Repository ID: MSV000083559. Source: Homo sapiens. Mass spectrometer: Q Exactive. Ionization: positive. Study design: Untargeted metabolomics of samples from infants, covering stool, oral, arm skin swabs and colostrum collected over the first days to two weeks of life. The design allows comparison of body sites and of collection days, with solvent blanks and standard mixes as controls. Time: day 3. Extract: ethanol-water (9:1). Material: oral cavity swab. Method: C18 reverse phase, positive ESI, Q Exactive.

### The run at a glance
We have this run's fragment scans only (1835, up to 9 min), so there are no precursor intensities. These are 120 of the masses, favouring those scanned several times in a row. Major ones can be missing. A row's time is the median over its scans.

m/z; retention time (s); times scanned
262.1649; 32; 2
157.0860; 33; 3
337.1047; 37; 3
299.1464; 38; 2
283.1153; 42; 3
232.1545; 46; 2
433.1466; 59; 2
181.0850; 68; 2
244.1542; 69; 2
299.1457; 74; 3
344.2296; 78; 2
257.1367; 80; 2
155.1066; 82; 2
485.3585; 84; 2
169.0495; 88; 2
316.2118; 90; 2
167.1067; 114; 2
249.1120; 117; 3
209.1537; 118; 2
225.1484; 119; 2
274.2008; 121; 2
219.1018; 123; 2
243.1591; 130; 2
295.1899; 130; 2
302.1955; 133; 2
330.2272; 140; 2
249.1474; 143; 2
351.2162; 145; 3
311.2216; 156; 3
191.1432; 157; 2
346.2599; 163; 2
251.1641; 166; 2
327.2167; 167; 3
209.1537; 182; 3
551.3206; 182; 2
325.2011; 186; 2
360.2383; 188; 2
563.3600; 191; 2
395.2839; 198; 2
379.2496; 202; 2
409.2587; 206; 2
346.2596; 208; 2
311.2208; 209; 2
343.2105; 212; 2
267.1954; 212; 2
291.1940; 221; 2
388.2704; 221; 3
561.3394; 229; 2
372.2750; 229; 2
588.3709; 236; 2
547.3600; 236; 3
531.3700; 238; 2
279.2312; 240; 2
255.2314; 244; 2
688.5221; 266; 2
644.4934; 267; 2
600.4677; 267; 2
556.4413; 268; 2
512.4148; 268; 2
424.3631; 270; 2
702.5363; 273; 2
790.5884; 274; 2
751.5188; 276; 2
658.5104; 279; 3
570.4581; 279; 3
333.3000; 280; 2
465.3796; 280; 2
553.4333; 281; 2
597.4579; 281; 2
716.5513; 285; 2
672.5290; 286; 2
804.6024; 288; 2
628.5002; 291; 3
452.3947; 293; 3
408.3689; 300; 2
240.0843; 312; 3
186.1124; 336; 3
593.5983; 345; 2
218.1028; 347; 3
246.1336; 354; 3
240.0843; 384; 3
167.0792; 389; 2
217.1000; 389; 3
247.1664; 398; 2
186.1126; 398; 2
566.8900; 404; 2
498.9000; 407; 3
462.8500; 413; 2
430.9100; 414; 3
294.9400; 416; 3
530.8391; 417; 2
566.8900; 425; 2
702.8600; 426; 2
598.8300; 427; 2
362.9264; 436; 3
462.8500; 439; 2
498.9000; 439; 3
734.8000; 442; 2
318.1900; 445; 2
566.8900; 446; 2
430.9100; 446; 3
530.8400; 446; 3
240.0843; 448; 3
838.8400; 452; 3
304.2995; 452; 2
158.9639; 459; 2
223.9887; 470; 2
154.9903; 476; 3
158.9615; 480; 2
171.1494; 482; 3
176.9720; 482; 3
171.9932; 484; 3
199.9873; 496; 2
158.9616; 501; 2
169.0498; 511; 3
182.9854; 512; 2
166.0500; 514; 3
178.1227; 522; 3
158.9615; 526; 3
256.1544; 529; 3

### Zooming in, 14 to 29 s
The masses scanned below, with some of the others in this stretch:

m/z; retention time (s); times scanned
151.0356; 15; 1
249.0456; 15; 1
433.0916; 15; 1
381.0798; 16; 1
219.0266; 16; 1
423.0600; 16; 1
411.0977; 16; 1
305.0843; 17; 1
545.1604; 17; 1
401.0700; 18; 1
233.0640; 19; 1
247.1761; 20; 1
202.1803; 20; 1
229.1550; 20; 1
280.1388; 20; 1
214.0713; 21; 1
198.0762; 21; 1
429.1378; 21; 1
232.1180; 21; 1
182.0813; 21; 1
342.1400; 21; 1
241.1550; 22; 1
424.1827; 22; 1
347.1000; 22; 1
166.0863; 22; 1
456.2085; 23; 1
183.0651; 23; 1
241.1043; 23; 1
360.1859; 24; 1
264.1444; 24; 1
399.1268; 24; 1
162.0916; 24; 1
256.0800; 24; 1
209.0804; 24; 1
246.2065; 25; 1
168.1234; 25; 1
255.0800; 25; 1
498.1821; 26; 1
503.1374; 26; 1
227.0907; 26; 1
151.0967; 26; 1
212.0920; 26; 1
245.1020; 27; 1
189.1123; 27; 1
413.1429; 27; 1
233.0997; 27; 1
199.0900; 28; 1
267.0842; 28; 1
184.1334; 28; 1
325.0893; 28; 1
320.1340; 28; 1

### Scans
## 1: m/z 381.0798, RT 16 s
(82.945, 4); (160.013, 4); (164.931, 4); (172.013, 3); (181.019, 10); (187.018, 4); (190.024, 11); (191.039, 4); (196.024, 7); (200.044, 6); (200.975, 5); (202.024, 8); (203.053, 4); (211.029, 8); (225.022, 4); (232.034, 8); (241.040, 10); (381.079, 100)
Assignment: Tentative composition C15H18NaO10+. This scan alone may not settle the call. Estimated probability 0.78.
Assigned peaks: m/z 203.053 C6H12NaO6+; m/z 381.079 C15H18NaO10+ (precursor)

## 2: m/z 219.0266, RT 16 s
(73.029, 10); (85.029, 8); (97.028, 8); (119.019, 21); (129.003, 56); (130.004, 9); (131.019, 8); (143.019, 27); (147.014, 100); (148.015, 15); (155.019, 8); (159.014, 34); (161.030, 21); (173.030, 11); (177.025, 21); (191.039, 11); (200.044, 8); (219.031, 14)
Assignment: Tentative composition C6H12KO6+. This scan alone may not settle the call. Much of the strong signal is not assigned to this ion.

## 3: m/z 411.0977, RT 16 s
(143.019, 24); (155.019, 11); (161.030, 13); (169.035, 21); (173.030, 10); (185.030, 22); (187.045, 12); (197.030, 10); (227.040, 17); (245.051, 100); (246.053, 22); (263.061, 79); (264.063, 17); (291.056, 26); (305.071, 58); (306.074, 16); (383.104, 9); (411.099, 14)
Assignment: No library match. Ranked ion formulas (unconfirmed): C16H19N4O7S+ 0.26.

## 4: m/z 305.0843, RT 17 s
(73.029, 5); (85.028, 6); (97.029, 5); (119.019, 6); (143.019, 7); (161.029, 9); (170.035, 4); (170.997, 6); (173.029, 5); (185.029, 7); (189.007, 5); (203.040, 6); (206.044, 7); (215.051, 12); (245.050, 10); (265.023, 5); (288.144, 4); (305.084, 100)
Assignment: C10H18NaO9+; most likely C10H18O9 as [M+Na]+. No structure assigned. This scan alone may not settle the call. Estimated probability 0.72.
Assigned peaks: m/z 73.029 C3H5O2+; m/z 85.028 C4H5O2+; m/z 97.029 C5H5O2+; m/z 185.029 C4H9O8+; m/z 215.051 C7H12NaO6+ (C3H6O3 lost); m/z 305.084 C10H18NaO9+ (precursor)

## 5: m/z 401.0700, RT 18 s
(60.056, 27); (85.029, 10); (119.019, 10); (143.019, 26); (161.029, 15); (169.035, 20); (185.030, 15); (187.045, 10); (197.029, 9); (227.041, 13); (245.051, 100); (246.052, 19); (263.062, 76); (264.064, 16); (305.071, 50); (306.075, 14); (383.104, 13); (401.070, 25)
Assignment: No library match. Ranked ion formulas (unconfirmed): C10H18N4O11P+ 0.13. Small ions: 85.029 C4H5O2+.

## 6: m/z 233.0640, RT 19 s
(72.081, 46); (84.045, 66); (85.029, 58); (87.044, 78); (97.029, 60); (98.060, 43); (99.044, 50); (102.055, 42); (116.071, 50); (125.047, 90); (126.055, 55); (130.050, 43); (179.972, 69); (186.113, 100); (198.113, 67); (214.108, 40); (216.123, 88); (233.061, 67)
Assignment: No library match. Formula: undetermined. Small ions: 130.050 C5H8NO3+, 102.055 C4H8NO2+, 87.044 C4H7O2+, 85.029 C4H5O2+, 84.045 C4H6NO+.

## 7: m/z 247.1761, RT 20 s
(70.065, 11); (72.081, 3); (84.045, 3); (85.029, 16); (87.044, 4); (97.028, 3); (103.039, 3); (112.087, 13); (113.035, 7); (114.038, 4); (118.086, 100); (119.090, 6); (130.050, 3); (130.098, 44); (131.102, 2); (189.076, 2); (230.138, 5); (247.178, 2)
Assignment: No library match. Ranked ion formulas (unconfirmed): C10H23N4O3+ 0.10. Small ions: 118.086 C5H12NO2+, 70.065 C4H8N+.

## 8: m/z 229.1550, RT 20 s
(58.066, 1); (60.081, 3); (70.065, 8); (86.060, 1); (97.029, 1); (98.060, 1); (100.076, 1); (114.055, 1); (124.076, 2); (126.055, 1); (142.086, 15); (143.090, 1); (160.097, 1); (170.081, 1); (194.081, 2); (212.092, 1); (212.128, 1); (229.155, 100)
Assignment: Tentatively Tmap, CC(C(=O)N1CCCC1C(=O)[O-])[N+](C)(C)C (C11H21N2O3, [M]+). Estimated probability 0.69. Class: Carboxylic acids and derivatives.
Chance of each structure for C11H20N2O3 [M]+: 0.69 Tmap, CC(C(=O)N1CCCC1C(=O)[O-])[N+](C)(C)C; 0.31 not listed
Assigned peaks: m/z 58.066 C3H8N+; m/z 60.081 C3H10N+; m/z 70.065 C4H8N+; m/z 86.060 C4H8NO+; m/z 97.029 C5H5O2+; m/z 98.060 C5H8NO+; m/z 100.076 C5H10NO+; m/z 114.055 C5H8NO2+; m/z 124.076 C7H10NO+; m/z 126.055 C6H8NO2+; m/z 142.086 C7H12NO2+ (C4H9NO lost); m/z 160.097 C7H14NO3+ (C4H7N lost); m/z 170.081 C8H12NO3+ (C3H9N lost); m/z 212.128 C11H18NO3+ (NH3 lost); m/z 229.155 C11H21N2O3+ (precursor)

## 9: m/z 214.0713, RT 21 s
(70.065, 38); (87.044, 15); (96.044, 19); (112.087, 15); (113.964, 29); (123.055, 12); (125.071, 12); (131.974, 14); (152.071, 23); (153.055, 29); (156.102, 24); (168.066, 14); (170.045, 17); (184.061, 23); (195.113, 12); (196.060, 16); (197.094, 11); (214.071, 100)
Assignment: Tentative composition C9H12NO5+. Estimated probability 0.78.
Assigned peaks: m/z 70.065 C4H8N+; m/z 87.044 C4H7O2+; m/z 96.044 C5H6NO+; m/z 152.071 C8H10NO2+ (CH2O3 lost); m/z 153.055 C8H9O3+ (CH3NO2 lost); m/z 168.066 C8H10NO3+ (CH2O2 lost); m/z 170.045 C7H8NO4+ (C2H4O lost); m/z 184.061 C8H10NO4+ (CH2O lost); m/z 196.060 C9H10NO4+ (H2O lost); m/z 214.071 C9H12NO5+ (precursor)

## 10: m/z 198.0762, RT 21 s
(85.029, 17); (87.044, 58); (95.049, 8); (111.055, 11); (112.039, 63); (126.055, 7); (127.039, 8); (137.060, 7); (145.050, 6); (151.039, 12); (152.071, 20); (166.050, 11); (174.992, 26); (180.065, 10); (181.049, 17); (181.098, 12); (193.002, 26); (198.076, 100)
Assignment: Probably not a sample metabolite as such: calcium adduct ion, CaC3H16N3O4+. Estimated probability 0.56.

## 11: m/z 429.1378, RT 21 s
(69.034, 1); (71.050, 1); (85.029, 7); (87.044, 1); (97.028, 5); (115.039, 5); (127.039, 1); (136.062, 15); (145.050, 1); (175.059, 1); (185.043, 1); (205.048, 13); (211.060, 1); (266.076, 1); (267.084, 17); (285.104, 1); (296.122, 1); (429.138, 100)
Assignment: [M+Na]+ of C17H26O11; a weak lead is COc1cc(C(O)C(O)CO)cc(OC)c1OC1OC(CO)C(O)C(O)C1O or something close to it. Estimated probability 0.60.
Assigned peaks: m/z 69.034 C4H5O+; m/z 71.050 C4H7O+; m/z 85.029 C4H5O2+; m/z 87.044 C4H7O2+; m/z 97.028 C5H5O2+; m/z 115.039 C5H7O3+; m/z 127.039 C6H7O3+; m/z 145.050 C6H9O4+; m/z 211.060 C10H11O5+; m/z 267.084 C11H16NaO6+; m/z 429.138 C17H26NaO11+ (precursor)

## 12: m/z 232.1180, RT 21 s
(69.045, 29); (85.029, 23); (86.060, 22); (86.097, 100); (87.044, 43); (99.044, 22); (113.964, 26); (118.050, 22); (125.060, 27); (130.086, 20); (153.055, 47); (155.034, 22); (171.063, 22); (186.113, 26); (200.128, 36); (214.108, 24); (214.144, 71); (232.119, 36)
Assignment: Tentative composition C10H18NO5+. Estimated probability 0.83.
Chance of each structure for C10H14O5 [M+NH4]+: 0.14 multiplolide A, CC1CC(O)C(O)C=CC2OC2C(=O)O1; 0.86 not listed
Assigned peaks: m/z 85.029 C4H5O2+; m/z 86.060 C4H8NO+; m/z 86.097 C5H12N+; m/z 87.044 C4H7O2+; m/z 99.044 C5H7O2+; m/z 118.050 C4H8NO3+; m/z 125.060 C7H9O2+; m/z 130.086 C6H12NO2+; m/z 153.055 C8H9O3+; m/z 155.034 C7H7O4+; m/z 186.113 C9H16NO3+ (CH2O2 lost); m/z 214.108 C10H16NO4+ (H2O lost); m/z 232.119 C10H18NO5+ (precursor)

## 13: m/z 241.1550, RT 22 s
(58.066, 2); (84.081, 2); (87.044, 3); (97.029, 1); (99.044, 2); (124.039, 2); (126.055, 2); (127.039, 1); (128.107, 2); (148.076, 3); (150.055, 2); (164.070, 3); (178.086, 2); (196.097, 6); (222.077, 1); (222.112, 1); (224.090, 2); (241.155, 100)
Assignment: Tentative composition C12H21N2O3+. Estimated probability 0.78.
Assigned peaks: m/z 58.066 C3H8N+; m/z 84.081 C5H10N+; m/z 87.044 C4H7O2+; m/z 97.029 C5H5O2+; m/z 99.044 C5H7O2+; m/z 124.039 C6H6NO2+; m/z 126.055 C6H8NO2+; m/z 127.039 C6H7O3+; m/z 128.107 C7H14NO+; m/z 148.076 C9H10NO+; m/z 164.070 C9H10NO2+; m/z 178.086 C10H12NO2+; m/z 196.097 C10H14NO3+ (C2H7N lost); m/z 241.155 C12H21N2O3+ (precursor)

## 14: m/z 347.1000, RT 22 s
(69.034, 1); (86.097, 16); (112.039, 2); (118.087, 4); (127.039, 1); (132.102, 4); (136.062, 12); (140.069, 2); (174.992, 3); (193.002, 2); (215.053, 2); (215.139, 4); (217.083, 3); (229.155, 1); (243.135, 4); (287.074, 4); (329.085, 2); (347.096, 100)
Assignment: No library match. Formula: undetermined. Small ions: 118.087 C5H12NO2+, 112.039 C5H6NO2+, 86.097 C5H12N+.

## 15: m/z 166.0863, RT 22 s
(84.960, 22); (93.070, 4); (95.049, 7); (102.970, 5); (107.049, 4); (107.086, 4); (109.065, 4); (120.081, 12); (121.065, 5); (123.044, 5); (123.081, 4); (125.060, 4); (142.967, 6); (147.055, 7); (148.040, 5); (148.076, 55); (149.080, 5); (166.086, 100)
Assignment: C9H12NO2+; most likely C9H11NO2 as [M+H]+. No structure assigned. Estimated probability 0.80.
Assigned peaks: m/z 93.070 C7H9+ (C2H3NO2 lost); m/z 95.049 C6H7O+ (C3H5NO lost); m/z 107.049 C7H7O+ (C2H5NO lost); m/z 107.086 C8H11+ (CHNO2 lost); m/z 109.065 C7H9O+ (C2H3NO lost); m/z 120.081 C8H10N+ (CH2O2 lost); m/z 121.065 C8H9O+ (CH3NO lost); m/z 123.044 C7H7O2+ (C2H5N lost); m/z 125.060 C7H9O2+ (C2H3N lost); m/z 148.076 C9H10NO+ (H2O lost); m/z 166.086 C9H12NO2+ (precursor)

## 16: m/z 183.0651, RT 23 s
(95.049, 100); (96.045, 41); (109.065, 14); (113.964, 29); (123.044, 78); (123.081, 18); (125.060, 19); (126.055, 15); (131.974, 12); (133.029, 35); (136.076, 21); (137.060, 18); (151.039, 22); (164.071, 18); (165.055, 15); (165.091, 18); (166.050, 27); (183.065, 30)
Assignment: The ion is C9H11O4+. This scan alone may not settle the call. Estimated probability 0.97.
Chance of each structure for C9H10O4 [M+H]+: 0.23 Syringaldehyde, COc1cc(C=O)cc(OC)c1O; 0.77 not listed
Assigned peaks: m/z 95.049 C6H7O+ (C3H4O3 lost); m/z 109.065 C7H9O+ (C2H2O3 lost); m/z 123.044 C7H7O2+ (C2H4O2 lost); m/z 125.060 C7H9O2+ (C2H2O2 lost); m/z 133.029 C8H5O2+; m/z 137.060 C8H9O2+ (CH2O2 lost); m/z 151.039 C8H7O3+ (CH4O lost); m/z 165.055 C9H9O3+ (H2O lost); m/z 183.065 C9H11O4+ (precursor)

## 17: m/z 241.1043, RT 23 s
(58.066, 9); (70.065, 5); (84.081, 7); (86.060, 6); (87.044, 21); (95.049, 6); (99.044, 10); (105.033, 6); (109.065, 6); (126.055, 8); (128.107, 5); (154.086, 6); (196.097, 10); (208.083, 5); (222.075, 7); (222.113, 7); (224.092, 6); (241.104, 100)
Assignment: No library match. Formula: undetermined. Small ions: 87.044 C4H7O2+, 86.060 C4H8NO+, 84.081 C5H10N+, 70.065 C4H8N+, 58.066 C3H8N+.

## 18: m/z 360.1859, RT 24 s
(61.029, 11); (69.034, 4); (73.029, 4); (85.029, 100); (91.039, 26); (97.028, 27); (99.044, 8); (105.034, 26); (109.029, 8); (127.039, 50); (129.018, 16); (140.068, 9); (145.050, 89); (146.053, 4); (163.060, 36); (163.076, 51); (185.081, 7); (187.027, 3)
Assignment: C13H30NO10+; most likely C13H26O10 as [M+NH4]+. No structure assigned. This scan alone may not settle the call. Estimated probability 0.72.
Assigned peaks: m/z 61.029 C2H5O2+; m/z 69.034 C4H5O+; m/z 85.029 C4H5O2+; m/z 91.039 C3H7O3+; m/z 97.028 C5H5O2+; m/z 99.044 C5H7O2+; m/z 105.034 C7H5O+; m/z 109.029 C6H5O2+; m/z 127.039 C6H7O3+; m/z 129.018 C5H5O4+; m/z 145.050 C6H9O4+; m/z 163.060 C6H11O5+; m/z 163.076 C10H11O2+; m/z 185.081 C9H13O4+

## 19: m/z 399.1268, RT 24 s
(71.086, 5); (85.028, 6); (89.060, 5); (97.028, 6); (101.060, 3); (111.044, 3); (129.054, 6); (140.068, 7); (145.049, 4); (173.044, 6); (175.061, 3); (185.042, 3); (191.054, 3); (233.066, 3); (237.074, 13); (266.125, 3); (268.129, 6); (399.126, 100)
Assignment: C16H24NaO10+; most likely C16H24O10 as [M+Na]+. No structure assigned. Estimated probability 0.79.
Assigned peaks: m/z 71.086 C5H11+; m/z 85.028 C4H5O2+; m/z 89.060 C4H9O2+; m/z 97.028 C5H5O2+; m/z 101.060 C5H9O2+; m/z 111.044 C6H7O2+; m/z 129.054 C6H9O3+; m/z 145.049 C6H9O4+; m/z 173.044 C7H9O5+; m/z 175.061 C7H11O5+; m/z 185.042 C6H10NaO5+; m/z 233.066 C9H13O7+; m/z 237.074 C10H14NaO5+; m/z 399.126 C16H24NaO10+ (precursor)

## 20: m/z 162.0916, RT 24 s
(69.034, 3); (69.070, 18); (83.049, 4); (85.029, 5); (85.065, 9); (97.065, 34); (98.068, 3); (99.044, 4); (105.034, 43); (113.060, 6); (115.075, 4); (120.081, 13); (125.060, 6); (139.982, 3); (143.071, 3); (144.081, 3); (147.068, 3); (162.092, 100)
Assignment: C10H12NO+; most likely C10H11NO as [M+H]+. No structure assigned. Estimated probability 0.85.
Assigned peaks: m/z 69.034 C4H5O+ (C6H7N lost); m/z 69.070 C5H9+ (C5H3NO lost); m/z 83.049 C5H7O+ (C5H5N lost); m/z 85.065 C5H9O+ (C5H3N lost); m/z 97.065 C6H9O+ (C4H3N lost); m/z 105.034 C7H5O+ (C3H7N lost); m/z 120.081 C8H10N+ (C2H2O lost); m/z 144.081 C10H10N+ (H2O lost); m/z 162.092 C10H12NO+ (precursor)

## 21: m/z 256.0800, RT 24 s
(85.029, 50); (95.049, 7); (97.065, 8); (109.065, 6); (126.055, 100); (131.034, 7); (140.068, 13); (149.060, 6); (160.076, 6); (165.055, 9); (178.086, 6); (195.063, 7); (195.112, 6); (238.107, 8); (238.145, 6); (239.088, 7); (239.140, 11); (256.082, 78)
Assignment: [M+H]+ of C11H13NO6; a weak lead is Diroximel, COC(=O)C=CC(=O)OCCN1C(=O)CCC1=O or something close to it. Estimated probability 0.57.
Chance of each structure for C11H13NO6 [M+H]+: 0.16 Diroximel, COC(=O)C=CC(=O)OCCN1C(=O)CCC1=O; 0.84 not listed
Assigned peaks: m/z 85.029 C4H5O2+; m/z 95.049 C6H7O+; m/z 97.065 C6H9O+; m/z 109.065 C7H9O+; m/z 126.055 C6H8NO2+; m/z 131.034 C5H7O4+; m/z 149.060 C9H9O2+; m/z 160.076 C10H10NO+ (CH4O5 lost); m/z 165.055 C9H9O3+ (C2H5NO3 lost); m/z 178.086 C10H12NO2+ (CH2O4 lost); m/z 256.082 C11H14NO6+ (precursor)

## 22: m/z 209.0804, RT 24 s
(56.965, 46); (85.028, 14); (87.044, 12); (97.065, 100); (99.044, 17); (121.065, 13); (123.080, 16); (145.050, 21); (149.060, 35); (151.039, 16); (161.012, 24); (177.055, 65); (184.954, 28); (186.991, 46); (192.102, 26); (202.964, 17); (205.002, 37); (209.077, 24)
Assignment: The ion is C11H13O4+. May be an in-source fragment. Estimated probability 0.94.
Assigned peaks: m/z 85.028 C4H5O2+; m/z 87.044 C4H7O2+; m/z 97.065 C6H9O+; m/z 99.044 C5H7O2+; m/z 121.065 C8H9O+ (C3H4O3 lost); m/z 145.050 C6H9O4+ (C5H4 lost); m/z 149.060 C9H9O2+ (C2H4O2 lost); m/z 151.039 C8H7O3+ (C3H6O lost); m/z 177.055 C10H9O3+ (CH4O lost)

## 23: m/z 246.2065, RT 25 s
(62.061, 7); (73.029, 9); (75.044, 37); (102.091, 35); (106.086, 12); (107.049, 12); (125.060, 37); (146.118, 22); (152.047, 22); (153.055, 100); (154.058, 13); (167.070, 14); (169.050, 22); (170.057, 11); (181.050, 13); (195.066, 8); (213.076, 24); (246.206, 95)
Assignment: Tentative composition C13H28NO3+.

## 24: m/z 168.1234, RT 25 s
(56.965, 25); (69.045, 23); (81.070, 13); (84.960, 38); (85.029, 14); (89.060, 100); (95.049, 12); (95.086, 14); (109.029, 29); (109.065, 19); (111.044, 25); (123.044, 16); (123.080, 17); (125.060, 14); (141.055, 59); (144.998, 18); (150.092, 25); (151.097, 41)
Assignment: Tentatively Triethylene glycol, OCCOCCOCCO (C6H14O4, [M+NH4]+). Much of the strong signal is not assigned to this ion.

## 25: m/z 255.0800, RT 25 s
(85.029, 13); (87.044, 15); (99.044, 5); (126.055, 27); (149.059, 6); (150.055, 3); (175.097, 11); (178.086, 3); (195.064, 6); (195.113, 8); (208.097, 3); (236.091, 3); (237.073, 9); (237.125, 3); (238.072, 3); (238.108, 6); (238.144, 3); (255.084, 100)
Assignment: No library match. Ranked ion formulas (unconfirmed): C11H15N2O3S+ 0.72; C7H15N2O8+ 0.12. The first would be C11H14N2O3S as [M+H]+. Assuming C11H15N2O3S+: fragments: 208.097 C11H14NO3+, 195.113 C10H15N2O2+, 178.086 C10H12NO2+, 150.055 C8H8NO2+, 149.059 C9H9O2+, 126.055 C6H8NO2+, 99.044 C5H7O2+, 87.044 C4H7O2+, 85.029 C4H5O2+.

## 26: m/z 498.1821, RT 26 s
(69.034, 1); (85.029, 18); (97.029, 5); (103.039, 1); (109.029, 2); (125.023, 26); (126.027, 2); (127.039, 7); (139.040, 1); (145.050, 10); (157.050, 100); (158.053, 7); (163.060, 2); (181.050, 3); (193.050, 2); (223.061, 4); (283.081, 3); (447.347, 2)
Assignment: Level 3: related to the [M+NH4]+ ion of Orcinol gentiobioside, Cc1cc(O)cc(OC2OC(COC3OC(CO)C(O)C(O)C3O)C(O)C(O)C2O)c1, with +O2 (+31.9898 Da). Formula C19H28O14, [M+NH4]+. The formula is firmer than the structure.
Assigned peaks: m/z 69.034 C4H5O+; m/z 85.029 C4H5O2+; m/z 97.029 C5H5O2+; m/z 109.029 C6H5O2+; m/z 127.039 C6H7O3+; m/z 139.040 C7H7O3+; m/z 145.050 C6H9O4+; m/z 157.050 C7H9O4+; m/z 163.060 C6H11O5+; m/z 181.050 C9H9O4+; m/z 223.061 C11H11O5+

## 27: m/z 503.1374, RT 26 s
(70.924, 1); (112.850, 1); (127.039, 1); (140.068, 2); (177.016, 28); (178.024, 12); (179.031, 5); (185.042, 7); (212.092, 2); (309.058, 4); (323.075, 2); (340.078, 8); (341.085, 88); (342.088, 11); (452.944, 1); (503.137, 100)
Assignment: Appears at about the same time as scan 26, and together they fit one molecule, C19H28O14, as [M+NH4]+ there and [M+Na]+ here. That would make the ion C19H28NaO14+.
Chance of each structure for C19H28O14 [M+Na]+: 0.11 COc1cc(O)cc(OC2OC(CO)C(O)C(O)C2O)c1OC1OC(CO)C(O)C(O)C1O (in silico); 0.04 COc1c(OC2OC(CO)C(O)C(O)C2O)ccc(OC2OC(CO)C(O)C(O)C2O)c1O (in silico); 0.04 COc1cc(OC2OC(CO)C(O)C(O)C2O)cc(O)c1OC1OC(CO)C(O)C(O)C1O (in silico); 0.81 not listed
Assigned peaks: m/z 177.016 C7H6NaO4+; m/z 179.031 C7H8NaO4+; m/z 185.042 C6H10NaO5+; m/z 309.058 C12H14NaO8+; m/z 341.085 C13H18NaO9+; m/z 503.137 C19H28NaO14+ (precursor)

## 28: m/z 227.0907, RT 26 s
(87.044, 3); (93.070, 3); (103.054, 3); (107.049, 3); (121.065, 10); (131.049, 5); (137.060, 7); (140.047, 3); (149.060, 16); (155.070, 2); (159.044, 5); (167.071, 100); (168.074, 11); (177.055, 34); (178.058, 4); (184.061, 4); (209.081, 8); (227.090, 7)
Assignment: C11H15O5+; most likely C11H14O5 as [M+H]+. No structure assigned. Estimated probability 0.98.
Assigned peaks: m/z 121.065 C8H9O+; m/z 131.049 C9H7O+; m/z 137.060 C8H9O2+ (C3H6O3 lost); m/z 149.060 C9H9O2+ (C2H6O3 lost); m/z 159.044 C10H7O2+; m/z 167.071 C9H11O3+ (C2H4O2 lost); m/z 177.055 C10H9O3+; m/z 209.081 C11H13O4+ (H2O lost); m/z 227.090 C11H15O5+ (precursor)

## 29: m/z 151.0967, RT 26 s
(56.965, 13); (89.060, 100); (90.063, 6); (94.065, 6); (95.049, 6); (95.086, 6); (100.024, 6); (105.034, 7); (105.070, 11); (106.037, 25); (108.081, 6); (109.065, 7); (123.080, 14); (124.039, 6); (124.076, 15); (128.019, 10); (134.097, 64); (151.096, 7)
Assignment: Appears at about the same time as scan 24, and together they fit one molecule, C6H14O4, as [M+NH4]+ there and [M+H]+ here. That would make the ion C6H15O4+.

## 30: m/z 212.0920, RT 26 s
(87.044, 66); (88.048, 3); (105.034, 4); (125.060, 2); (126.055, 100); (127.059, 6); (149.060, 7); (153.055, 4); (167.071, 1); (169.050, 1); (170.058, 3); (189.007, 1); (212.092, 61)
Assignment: The ion is C10H14NO4+. Estimated probability 0.99. Class: Pyridines and derivatives.
Chance of each structure for C10H13NO4 [M+H]+: 0.27 4-(3-hydroxy-2-methyl-4-oxo-1-pyridinyl)butanoic acid, Cc1c(O)c(=O)ccn1CCCC(=O)O; 0.73 not listed
Assigned peaks: m/z 87.044 C4H7O2+; m/z 126.055 C6H8NO2+ (C4H6O2 lost); m/z 149.060 C9H9O2+ (CH5NO2 lost); m/z 153.055 C8H9O3+ (C2H5NO lost); m/z 212.092 C10H14NO4+ (precursor)

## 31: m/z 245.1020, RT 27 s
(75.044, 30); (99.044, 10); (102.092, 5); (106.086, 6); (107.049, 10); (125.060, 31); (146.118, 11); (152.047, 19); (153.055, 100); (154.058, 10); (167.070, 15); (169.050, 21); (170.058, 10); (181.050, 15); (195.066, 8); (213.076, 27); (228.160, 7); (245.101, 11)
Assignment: C11H17O6+; most likely C11H16O6 as [M+H]+. No structure assigned. Estimated probability 0.96.
Assigned peaks: m/z 75.044 C3H7O2+; m/z 99.044 C5H7O2+; m/z 107.049 C7H7O+; m/z 125.060 C7H9O2+; m/z 153.055 C8H9O3+ (C3H8O3 lost); m/z 167.070 C9H11O3+ (C2H6O3 lost); m/z 169.050 C8H9O4+ (C3H8O2 lost); m/z 181.050 C9H9O4+; m/z 195.066 C10H11O4+; m/z 213.076 C10H13O5+ (CH4O lost); m/z 245.101 C11H17O6+ (precursor)

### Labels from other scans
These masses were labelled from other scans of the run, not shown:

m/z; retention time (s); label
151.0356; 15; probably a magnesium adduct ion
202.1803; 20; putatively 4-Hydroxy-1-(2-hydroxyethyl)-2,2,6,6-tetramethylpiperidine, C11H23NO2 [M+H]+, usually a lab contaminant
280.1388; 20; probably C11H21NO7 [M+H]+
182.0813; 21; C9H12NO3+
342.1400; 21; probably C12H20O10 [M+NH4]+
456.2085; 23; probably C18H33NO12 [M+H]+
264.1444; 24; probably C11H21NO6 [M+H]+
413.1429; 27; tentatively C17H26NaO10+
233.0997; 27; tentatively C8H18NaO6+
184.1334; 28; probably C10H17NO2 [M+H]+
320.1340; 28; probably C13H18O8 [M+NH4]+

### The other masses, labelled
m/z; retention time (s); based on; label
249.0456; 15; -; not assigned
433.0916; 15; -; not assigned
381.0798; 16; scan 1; tentatively C15H18NaO10+
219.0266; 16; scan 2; tentatively C6H12KO6+ (the spectrum may be mixed)
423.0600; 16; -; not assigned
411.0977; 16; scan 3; not assigned
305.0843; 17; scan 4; probably C10H18O9 [M+Na]+
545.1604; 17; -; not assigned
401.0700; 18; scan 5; not assigned
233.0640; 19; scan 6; not assigned
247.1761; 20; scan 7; not assigned
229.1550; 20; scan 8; tentatively Tmap, C11H21N2O3 [M]+
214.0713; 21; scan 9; tentatively C9H12NO5+
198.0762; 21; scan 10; probably a calcium adduct ion
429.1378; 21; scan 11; tentatively COc1cc(C(O)C(O)CO)cc(OC)c1OC1OC(CO)C(O)C(O)C1O or an isomer, C17H26O11 [M+Na]+
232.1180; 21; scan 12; tentatively C10H18NO5+
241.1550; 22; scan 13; tentatively C12H21N2O3+
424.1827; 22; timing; probably [M+NH4]+ of the molecule that gives 429.1378 (C17H26O11)
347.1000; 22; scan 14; not assigned
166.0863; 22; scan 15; probably C9H11NO2 [M+H]+
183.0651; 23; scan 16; probably C9H11O4+
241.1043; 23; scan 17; not assigned
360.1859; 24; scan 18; probably C13H26O10 [M+NH4]+
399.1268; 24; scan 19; probably C16H24O10 [M+Na]+
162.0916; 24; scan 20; probably C10H11NO [M+H]+
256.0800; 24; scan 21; tentatively Diroximel or an isomer, C11H13NO6 [M+H]+
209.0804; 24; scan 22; C11H13O4+
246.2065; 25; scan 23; tentatively C13H28NO3+
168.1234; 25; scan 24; tentatively Triethylene glycol, C6H14O4 [M+NH4]+ (the spectrum may be mixed), usually a lab contaminant
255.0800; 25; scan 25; not assigned
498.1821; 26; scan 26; probably C19H28O14 [M+NH4]+
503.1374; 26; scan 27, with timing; probably [M+Na]+ of the molecule that gives 498.1821 (C19H28O14)
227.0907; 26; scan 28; probably C11H14O5 [M+H]+
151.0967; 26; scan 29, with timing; probably [M+H]+ of the molecule that gives 168.1234 (tentatively Triethylene glycol), usually a lab contaminant
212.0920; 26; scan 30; C10H14NO4+
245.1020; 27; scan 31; probably C11H16O6 [M+H]+
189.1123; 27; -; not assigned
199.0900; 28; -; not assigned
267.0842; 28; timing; probably [M+Na]+ of the molecule that gives 245.1020 (C11H16O6)
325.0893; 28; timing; probably [M+Na]+ of the molecule that gives 320.1340 (C13H18O8)

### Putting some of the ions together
- At 21 s, 2 masses probably come from one molecule, tentatively COc1cc(C(O)C(O)CO)cc(OC)c1OC1OC(CO)C(O)C(O)C1O or an isomer (C17H26O11): 429.1378 [M+Na]+ and 424.1827 [M+NH4]+.
- At 25 s, 2 masses probably come from one molecule, tentatively Triethylene glycol (C6H14O4), usually a lab contaminant: 168.1234 [M+NH4]+ and 151.0967 [M+H]+.
- At 26 s, 2 masses probably come from one molecule, C19H28O14: 498.1821 [M+NH4]+ and 503.1374 [M+Na]+.
- At 27 s, 2 masses probably come from one molecule, C11H16O6: 245.1020 [M+H]+ and 267.0842 [M+Na]+.
- At 28 s, 2 masses probably come from one molecule, C13H18O8: 320.1340 [M+NH4]+ and 325.0893 [M+Na]+.